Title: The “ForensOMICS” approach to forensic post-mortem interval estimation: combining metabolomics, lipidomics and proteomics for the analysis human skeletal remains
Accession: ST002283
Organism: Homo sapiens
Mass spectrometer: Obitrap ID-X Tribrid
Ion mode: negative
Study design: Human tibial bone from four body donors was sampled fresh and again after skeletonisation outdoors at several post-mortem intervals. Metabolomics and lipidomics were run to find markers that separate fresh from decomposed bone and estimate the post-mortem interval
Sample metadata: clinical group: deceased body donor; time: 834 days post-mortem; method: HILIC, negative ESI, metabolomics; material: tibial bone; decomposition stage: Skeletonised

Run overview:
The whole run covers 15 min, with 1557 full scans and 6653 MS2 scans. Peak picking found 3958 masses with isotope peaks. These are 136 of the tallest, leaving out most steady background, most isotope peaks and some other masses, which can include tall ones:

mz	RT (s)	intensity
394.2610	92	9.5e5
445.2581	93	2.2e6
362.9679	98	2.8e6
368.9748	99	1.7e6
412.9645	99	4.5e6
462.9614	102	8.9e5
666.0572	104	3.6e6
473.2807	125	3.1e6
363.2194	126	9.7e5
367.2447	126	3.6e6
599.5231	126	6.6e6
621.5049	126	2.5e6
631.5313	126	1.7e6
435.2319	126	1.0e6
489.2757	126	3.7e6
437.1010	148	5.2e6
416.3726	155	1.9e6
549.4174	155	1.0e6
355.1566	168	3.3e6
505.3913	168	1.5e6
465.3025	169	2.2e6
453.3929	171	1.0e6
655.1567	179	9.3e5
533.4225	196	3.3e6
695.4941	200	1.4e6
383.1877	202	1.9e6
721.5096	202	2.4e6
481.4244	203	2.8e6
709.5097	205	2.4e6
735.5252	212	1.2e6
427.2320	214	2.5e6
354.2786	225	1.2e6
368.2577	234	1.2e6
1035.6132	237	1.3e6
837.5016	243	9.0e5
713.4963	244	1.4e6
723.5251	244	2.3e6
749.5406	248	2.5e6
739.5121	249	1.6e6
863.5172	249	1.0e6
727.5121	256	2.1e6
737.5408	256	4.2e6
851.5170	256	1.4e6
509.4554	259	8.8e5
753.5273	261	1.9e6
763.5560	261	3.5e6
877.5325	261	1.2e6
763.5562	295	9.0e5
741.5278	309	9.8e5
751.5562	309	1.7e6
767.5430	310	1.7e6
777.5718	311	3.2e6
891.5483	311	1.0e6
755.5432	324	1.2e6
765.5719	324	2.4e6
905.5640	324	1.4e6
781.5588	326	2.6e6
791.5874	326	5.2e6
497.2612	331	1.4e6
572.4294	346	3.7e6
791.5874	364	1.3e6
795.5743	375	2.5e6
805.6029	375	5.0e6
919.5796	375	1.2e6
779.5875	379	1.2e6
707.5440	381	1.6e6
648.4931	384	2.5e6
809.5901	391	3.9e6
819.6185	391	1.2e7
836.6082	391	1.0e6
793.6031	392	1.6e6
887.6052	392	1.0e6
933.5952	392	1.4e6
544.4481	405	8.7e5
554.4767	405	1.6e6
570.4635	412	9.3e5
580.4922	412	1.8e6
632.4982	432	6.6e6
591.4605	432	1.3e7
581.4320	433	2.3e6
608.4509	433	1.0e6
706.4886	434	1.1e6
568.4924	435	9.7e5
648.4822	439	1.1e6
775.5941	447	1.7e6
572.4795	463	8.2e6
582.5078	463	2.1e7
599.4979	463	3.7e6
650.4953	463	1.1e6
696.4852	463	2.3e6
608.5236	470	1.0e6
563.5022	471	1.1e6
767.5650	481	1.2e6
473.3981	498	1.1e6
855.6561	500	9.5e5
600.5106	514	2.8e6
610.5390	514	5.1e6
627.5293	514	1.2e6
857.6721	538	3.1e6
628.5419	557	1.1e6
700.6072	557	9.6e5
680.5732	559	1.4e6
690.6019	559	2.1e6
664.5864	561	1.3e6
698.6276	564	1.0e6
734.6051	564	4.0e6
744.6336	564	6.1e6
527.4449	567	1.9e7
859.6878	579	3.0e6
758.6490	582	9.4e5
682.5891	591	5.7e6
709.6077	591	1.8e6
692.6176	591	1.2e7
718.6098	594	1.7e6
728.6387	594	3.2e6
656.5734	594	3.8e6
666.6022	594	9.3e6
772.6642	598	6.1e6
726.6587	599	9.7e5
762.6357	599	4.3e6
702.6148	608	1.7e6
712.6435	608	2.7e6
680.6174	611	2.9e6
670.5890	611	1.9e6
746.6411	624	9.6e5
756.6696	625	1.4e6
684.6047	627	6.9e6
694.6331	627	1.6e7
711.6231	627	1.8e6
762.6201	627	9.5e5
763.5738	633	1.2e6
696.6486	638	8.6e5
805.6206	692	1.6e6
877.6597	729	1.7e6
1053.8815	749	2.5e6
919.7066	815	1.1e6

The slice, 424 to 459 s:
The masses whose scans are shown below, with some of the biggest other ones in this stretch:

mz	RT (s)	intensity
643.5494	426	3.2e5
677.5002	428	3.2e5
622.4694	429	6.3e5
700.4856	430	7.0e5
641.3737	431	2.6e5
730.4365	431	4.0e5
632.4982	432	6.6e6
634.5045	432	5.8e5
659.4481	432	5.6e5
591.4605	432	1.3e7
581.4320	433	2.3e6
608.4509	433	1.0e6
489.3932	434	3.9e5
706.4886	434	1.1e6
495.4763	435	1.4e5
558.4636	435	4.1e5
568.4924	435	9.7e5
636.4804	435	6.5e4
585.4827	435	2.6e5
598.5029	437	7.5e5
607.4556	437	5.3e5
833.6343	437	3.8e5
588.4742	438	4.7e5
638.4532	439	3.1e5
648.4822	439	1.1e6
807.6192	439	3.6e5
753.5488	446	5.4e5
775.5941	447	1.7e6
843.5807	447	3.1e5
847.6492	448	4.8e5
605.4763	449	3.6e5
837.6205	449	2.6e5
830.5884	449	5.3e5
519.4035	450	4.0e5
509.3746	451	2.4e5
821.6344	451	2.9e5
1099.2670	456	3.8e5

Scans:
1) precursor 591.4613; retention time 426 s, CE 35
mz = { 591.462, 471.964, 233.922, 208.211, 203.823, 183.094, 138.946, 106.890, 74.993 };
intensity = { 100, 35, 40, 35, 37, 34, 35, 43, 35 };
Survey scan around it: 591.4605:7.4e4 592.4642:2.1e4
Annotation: The ion is C36H63O6-. This scan alone may not settle the call. Much of the strong signal is not assigned to this ion.

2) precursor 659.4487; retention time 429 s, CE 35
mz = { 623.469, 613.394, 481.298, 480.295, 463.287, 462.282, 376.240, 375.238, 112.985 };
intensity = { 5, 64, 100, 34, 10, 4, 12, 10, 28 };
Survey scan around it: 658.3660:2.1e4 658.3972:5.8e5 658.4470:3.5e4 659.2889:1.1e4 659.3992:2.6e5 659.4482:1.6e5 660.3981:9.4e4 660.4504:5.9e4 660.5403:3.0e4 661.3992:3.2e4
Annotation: Elutes with scan 1, and together they fit one molecule, C35H62O4, as [M+HCOO]- there and [M+HCOO+HCOONa]- here. The ion is then C37H64NaO8-.

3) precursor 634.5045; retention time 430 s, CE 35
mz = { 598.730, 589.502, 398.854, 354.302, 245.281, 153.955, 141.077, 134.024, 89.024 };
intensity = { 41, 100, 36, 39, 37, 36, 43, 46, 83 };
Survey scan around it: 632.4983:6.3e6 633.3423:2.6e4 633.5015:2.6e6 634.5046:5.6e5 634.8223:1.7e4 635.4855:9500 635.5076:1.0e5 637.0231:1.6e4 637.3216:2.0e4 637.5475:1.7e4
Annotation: The ion is C36H69NNaO6-. This ion alone may not settle the call. (p = 0.90).
Assigned peaks:
m/z 89.024 C3H5O3-
m/z 134.024 C7H4NO2-
m/z 354.302 C21H40NO3-

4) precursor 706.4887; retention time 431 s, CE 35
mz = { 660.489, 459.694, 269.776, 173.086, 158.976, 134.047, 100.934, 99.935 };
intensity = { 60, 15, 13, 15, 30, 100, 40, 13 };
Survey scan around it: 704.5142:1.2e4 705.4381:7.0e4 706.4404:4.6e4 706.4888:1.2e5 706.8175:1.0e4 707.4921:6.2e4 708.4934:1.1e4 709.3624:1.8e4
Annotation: Ion formula probably C41H64N5O5-. (p = 0.71).
Chance of each structure for C40H63N5O3 [M+HCOO]-:
adenosylhopane, CC(CCC1OC(n2cnc3c(N)ncnc32)C(O)C1O)C1CCC2(C)C1CCC1(C)C2CCC2C3(C)CCCC(C)(C)C3CCC21C: 0.32
CC(CCC1OC(n2cnc3c(N)ncnc32)C(O)C1O)C1CC2CCC3(C)C(CCC4C5(C)CCCC(C)(C)C5CCC43C)C2(C)C1: 0.03
other: 0.65
Assigned peaks:
m/z 134.047 C5H4N5-
m/z 660.489 C40H62N5O3- (CH2O2 lost)

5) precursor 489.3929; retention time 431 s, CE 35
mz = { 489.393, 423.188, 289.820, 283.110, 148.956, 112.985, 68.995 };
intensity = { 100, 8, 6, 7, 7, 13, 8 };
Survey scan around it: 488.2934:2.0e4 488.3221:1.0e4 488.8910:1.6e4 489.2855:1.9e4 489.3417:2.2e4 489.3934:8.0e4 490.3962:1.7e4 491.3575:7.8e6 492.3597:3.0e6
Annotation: Ion formula probably C31H53O4-. This scan alone may not settle the call.

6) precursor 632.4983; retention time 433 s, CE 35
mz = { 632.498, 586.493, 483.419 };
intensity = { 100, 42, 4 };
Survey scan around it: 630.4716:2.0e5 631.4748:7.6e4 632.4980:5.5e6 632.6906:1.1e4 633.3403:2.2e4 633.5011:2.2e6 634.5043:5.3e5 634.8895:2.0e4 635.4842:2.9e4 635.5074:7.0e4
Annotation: Neutral losses: CH2O2 to 586.493. Candidate ion formulas, none certain: C37H66N3O5- 0.42. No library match.

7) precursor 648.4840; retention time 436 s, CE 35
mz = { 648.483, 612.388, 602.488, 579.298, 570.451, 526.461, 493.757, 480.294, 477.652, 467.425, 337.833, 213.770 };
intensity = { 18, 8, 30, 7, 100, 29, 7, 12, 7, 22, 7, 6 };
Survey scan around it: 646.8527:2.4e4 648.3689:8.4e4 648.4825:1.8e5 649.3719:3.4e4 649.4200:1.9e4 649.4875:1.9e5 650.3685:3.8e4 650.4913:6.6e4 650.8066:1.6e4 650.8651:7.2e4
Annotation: Formula: undetermined. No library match.

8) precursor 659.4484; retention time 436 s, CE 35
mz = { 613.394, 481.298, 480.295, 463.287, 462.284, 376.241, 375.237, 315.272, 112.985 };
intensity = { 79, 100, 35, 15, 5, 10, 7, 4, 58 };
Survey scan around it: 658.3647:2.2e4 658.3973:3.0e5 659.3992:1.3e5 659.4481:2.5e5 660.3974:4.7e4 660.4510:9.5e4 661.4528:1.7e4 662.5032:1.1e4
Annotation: Comes out with scan 1, and the two masses fit one molecule, C35H62O4, as [M+HCOO]- there and [M+HCOO+HCOONa]- here. The ion is then C37H64NaO8-.

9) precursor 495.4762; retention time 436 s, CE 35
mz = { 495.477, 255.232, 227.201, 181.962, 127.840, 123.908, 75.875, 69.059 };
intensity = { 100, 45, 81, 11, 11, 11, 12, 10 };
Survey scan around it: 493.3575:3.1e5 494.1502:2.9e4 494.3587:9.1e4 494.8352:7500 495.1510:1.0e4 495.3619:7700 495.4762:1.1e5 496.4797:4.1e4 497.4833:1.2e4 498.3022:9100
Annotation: Likely formula C32H64O3 ([M-H]-, ion C32H63O3-). This scan alone may not settle the call. (p = 0.86).
Chance of each structure for C32H64O3 [M-H]-:
12-hydroxyoctadecyl tetradecanoate, CCCCCCCCCCCCCC(=O)OCCCCCCCCCCCC(O)CCCCCC: 0.05
7-hydroxyoctadecyl tetradecanoate, CCCCCCCCCCCCCC(=O)OCCCCCCC(O)CCCCCCCCCCC: 0.03
other: 0.92
Assigned peaks:
m/z 227.201 C14H27O2-
m/z 255.232 C16H31O2-
m/z 495.477 C32H63O3- (precursor)

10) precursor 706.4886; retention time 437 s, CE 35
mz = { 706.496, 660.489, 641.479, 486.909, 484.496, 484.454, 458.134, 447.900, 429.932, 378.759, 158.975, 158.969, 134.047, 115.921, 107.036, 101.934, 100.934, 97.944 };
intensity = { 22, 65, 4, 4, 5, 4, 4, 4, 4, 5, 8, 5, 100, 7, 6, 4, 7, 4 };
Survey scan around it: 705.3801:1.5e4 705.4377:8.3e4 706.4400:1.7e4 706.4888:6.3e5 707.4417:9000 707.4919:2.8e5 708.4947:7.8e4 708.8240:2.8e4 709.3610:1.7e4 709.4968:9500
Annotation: Ion formula probably C41H64N5O5-. (p = 0.71).
Chance of each structure for C40H63N5O3 [M+HCOO]-:
adenosylhopane, CC(CCC1OC(n2cnc3c(N)ncnc32)C(O)C1O)C1CCC2(C)C1CCC1(C)C2CCC2C3(C)CCCC(C)(C)C3CCC21C: 0.32
CC(CCC1OC(n2cnc3c(N)ncnc32)C(O)C1O)C1CC2CCC3(C)C(CCC4C5(C)CCCC(C)(C)C5CCC43C)C2(C)C1: 0.03
other: 0.65
Assigned peaks:
m/z 134.047 C5H4N5-
m/z 660.489 C40H62N5O3- (CH2O2 lost)
m/z 706.496 C41H64N5O5- (precursor)

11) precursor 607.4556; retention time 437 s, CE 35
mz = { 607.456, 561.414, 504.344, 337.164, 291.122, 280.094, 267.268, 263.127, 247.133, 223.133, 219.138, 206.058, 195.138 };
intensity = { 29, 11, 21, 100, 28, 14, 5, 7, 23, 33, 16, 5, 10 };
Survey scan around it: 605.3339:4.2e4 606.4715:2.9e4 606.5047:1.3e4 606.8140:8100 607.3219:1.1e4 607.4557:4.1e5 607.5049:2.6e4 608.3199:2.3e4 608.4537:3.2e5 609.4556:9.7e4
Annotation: The ion is C36H63O7-. (p = 0.95).
Assigned peaks:
m/z 195.138 C12H19O2-
m/z 219.138 C14H19O2-
m/z 223.133 C13H19O3-
m/z 247.133 C15H19O3-
m/z 263.127 C15H19O4-
m/z 267.268 C18H35O-
m/z 291.122 C16H19O5-
m/z 337.164 C18H25O6-
m/z 561.414 C34H57O6- (C2H6O lost)
m/z 607.456 C36H63O7- (precursor)

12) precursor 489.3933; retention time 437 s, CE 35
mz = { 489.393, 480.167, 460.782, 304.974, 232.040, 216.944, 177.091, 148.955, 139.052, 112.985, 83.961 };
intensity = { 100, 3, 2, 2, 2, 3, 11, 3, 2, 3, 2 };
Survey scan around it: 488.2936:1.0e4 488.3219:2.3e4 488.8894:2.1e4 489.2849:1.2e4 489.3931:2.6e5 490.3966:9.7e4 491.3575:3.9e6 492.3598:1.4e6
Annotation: The ion is C31H53O4-. This scan alone may not settle the call.

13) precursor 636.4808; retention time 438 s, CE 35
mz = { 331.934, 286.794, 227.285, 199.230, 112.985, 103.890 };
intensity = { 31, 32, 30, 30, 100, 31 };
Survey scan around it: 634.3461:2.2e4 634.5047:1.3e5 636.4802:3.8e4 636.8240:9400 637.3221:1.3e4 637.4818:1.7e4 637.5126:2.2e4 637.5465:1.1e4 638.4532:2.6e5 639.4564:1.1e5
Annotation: Ion formula probably C35H67NNaO7-. This ion alone may not settle the call. (p = 0.88).
Assigned peaks:
m/z 112.985 C2H2NaO4-

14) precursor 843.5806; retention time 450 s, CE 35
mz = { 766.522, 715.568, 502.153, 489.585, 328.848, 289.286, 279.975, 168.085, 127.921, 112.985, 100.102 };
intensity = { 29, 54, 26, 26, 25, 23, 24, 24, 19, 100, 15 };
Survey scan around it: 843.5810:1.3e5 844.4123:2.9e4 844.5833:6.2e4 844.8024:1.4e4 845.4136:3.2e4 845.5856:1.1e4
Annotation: The ion is C43H85N2NaO10P-. This ion alone may not settle the call. (p = 0.95).
Assigned peaks:
m/z 112.985 C2H2NaO4-

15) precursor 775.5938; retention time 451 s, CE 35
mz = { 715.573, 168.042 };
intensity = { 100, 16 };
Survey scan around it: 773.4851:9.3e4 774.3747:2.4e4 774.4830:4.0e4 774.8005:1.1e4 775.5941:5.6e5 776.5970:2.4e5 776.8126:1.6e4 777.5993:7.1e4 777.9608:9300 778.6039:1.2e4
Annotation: Lipid SM 36:1;O2 (C41H83N2O6P, [M+HCOO]-); chains and positions are not fixed. (p = 0.98).
Assigned peaks:
m/z 168.042 C4H11NO4P-
m/z 715.573 C40H80N2O6P- (C2H4O2 lost)

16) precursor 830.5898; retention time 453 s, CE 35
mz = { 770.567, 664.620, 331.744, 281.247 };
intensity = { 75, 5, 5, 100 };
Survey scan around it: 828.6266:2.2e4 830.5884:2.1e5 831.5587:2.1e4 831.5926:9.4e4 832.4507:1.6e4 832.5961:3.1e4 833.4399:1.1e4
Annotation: [M+HCOO]- of PC 18:1_18:1, C44H84NO8P (rule-based lipid annotation).
Assigned peaks:
m/z 281.247 C18H33O2-
m/z 770.567 C43H81NO8P- (C2H4O2 lost)

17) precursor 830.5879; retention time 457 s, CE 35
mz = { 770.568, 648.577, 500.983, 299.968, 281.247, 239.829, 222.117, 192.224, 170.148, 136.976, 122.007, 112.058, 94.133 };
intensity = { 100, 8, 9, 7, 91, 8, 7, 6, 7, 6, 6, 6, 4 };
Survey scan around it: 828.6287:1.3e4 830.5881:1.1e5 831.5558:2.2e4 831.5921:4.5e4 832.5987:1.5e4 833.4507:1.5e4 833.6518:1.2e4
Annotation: Level 3: PC 18:1_18:1 | C44H84NO8P | [M+HCOO]-. Double-bond positions are not determined.
Assigned peaks:
m/z 281.247 C18H33O2-
m/z 770.568 C43H81NO8P- (C2H4O2 lost)

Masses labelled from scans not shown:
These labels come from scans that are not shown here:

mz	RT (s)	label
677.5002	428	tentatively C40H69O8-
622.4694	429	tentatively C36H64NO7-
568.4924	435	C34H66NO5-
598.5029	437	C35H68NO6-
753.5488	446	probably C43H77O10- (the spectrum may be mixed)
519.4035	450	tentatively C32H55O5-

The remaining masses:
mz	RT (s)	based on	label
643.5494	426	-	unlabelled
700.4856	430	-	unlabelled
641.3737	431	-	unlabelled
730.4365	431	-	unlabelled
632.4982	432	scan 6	unlabelled
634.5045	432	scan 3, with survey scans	probably an isotope peak of 632.4982, and not the ion that its scan alone suggests
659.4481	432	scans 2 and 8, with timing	probably [M+HCOO+HCOONa]- of the molecule that gives 591.4605 (C35H62O4)
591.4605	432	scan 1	probably C36H63O6- (the spectrum may be mixed), which with 581.4320, 608.4509 and 659.4481 fits [M+HCOO]- of C35H62O4
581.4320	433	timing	probably [M+Cl]- of the molecule that gives 591.4605 (C35H62O4)
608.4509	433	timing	probably [M+NO3]- of the molecule that gives 591.4605 (C35H62O4)
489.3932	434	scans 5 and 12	tentatively C31H53O4-
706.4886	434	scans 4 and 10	tentatively C41H64N5O5-
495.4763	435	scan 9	probably C32H64O3 [M-H]-
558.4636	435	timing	probably [M+Cl]- of the molecule that gives 568.4924 (C33H65NO3)
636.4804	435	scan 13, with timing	probably [M+HCOO+HCOONa]- of the molecule that gives 568.4924 (C33H65NO3)
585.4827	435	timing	probably [M+NO3]- of the molecule that gives 568.4924 (C33H65NO3)
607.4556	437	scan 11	C36H63O7-
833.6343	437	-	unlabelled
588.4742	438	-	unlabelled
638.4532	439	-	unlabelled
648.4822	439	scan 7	unlabelled
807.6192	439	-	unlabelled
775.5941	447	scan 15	SM 36:1;O2, C41H83N2O6P [M+HCOO]-
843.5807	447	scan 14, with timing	probably [M+HCOO+HCOONa]- of the molecule that gives 775.5941 (SM 36:1;O2)
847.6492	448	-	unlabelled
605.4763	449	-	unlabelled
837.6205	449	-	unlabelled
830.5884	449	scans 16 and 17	PC 18:1_18:1, C44H84NO8P [M+HCOO]-
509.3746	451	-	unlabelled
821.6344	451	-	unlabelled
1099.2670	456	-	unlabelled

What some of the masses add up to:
- At 432 s, 4 masses probably come from one molecule, C35H62O4: 591.4605 [M+HCOO]-, 581.4320 [M+Cl]-, 608.4509 [M+NO3]- and 659.4481 [M+HCOO+HCOONa]-.
- At 435 s, 4 masses probably come from one molecule, C33H65NO3: 568.4924 [M+HCOO]-, 558.4636 [M+Cl]-, 585.4827 [M+NO3]- and 636.4804 [M+HCOO+HCOONa]-.
- At 447 s, 2 masses probably come from one molecule, SM 36:1;O2 (C41H83N2O6P): 775.5941 [M+HCOO]- and 843.5807 [M+HCOO+HCOONa]-.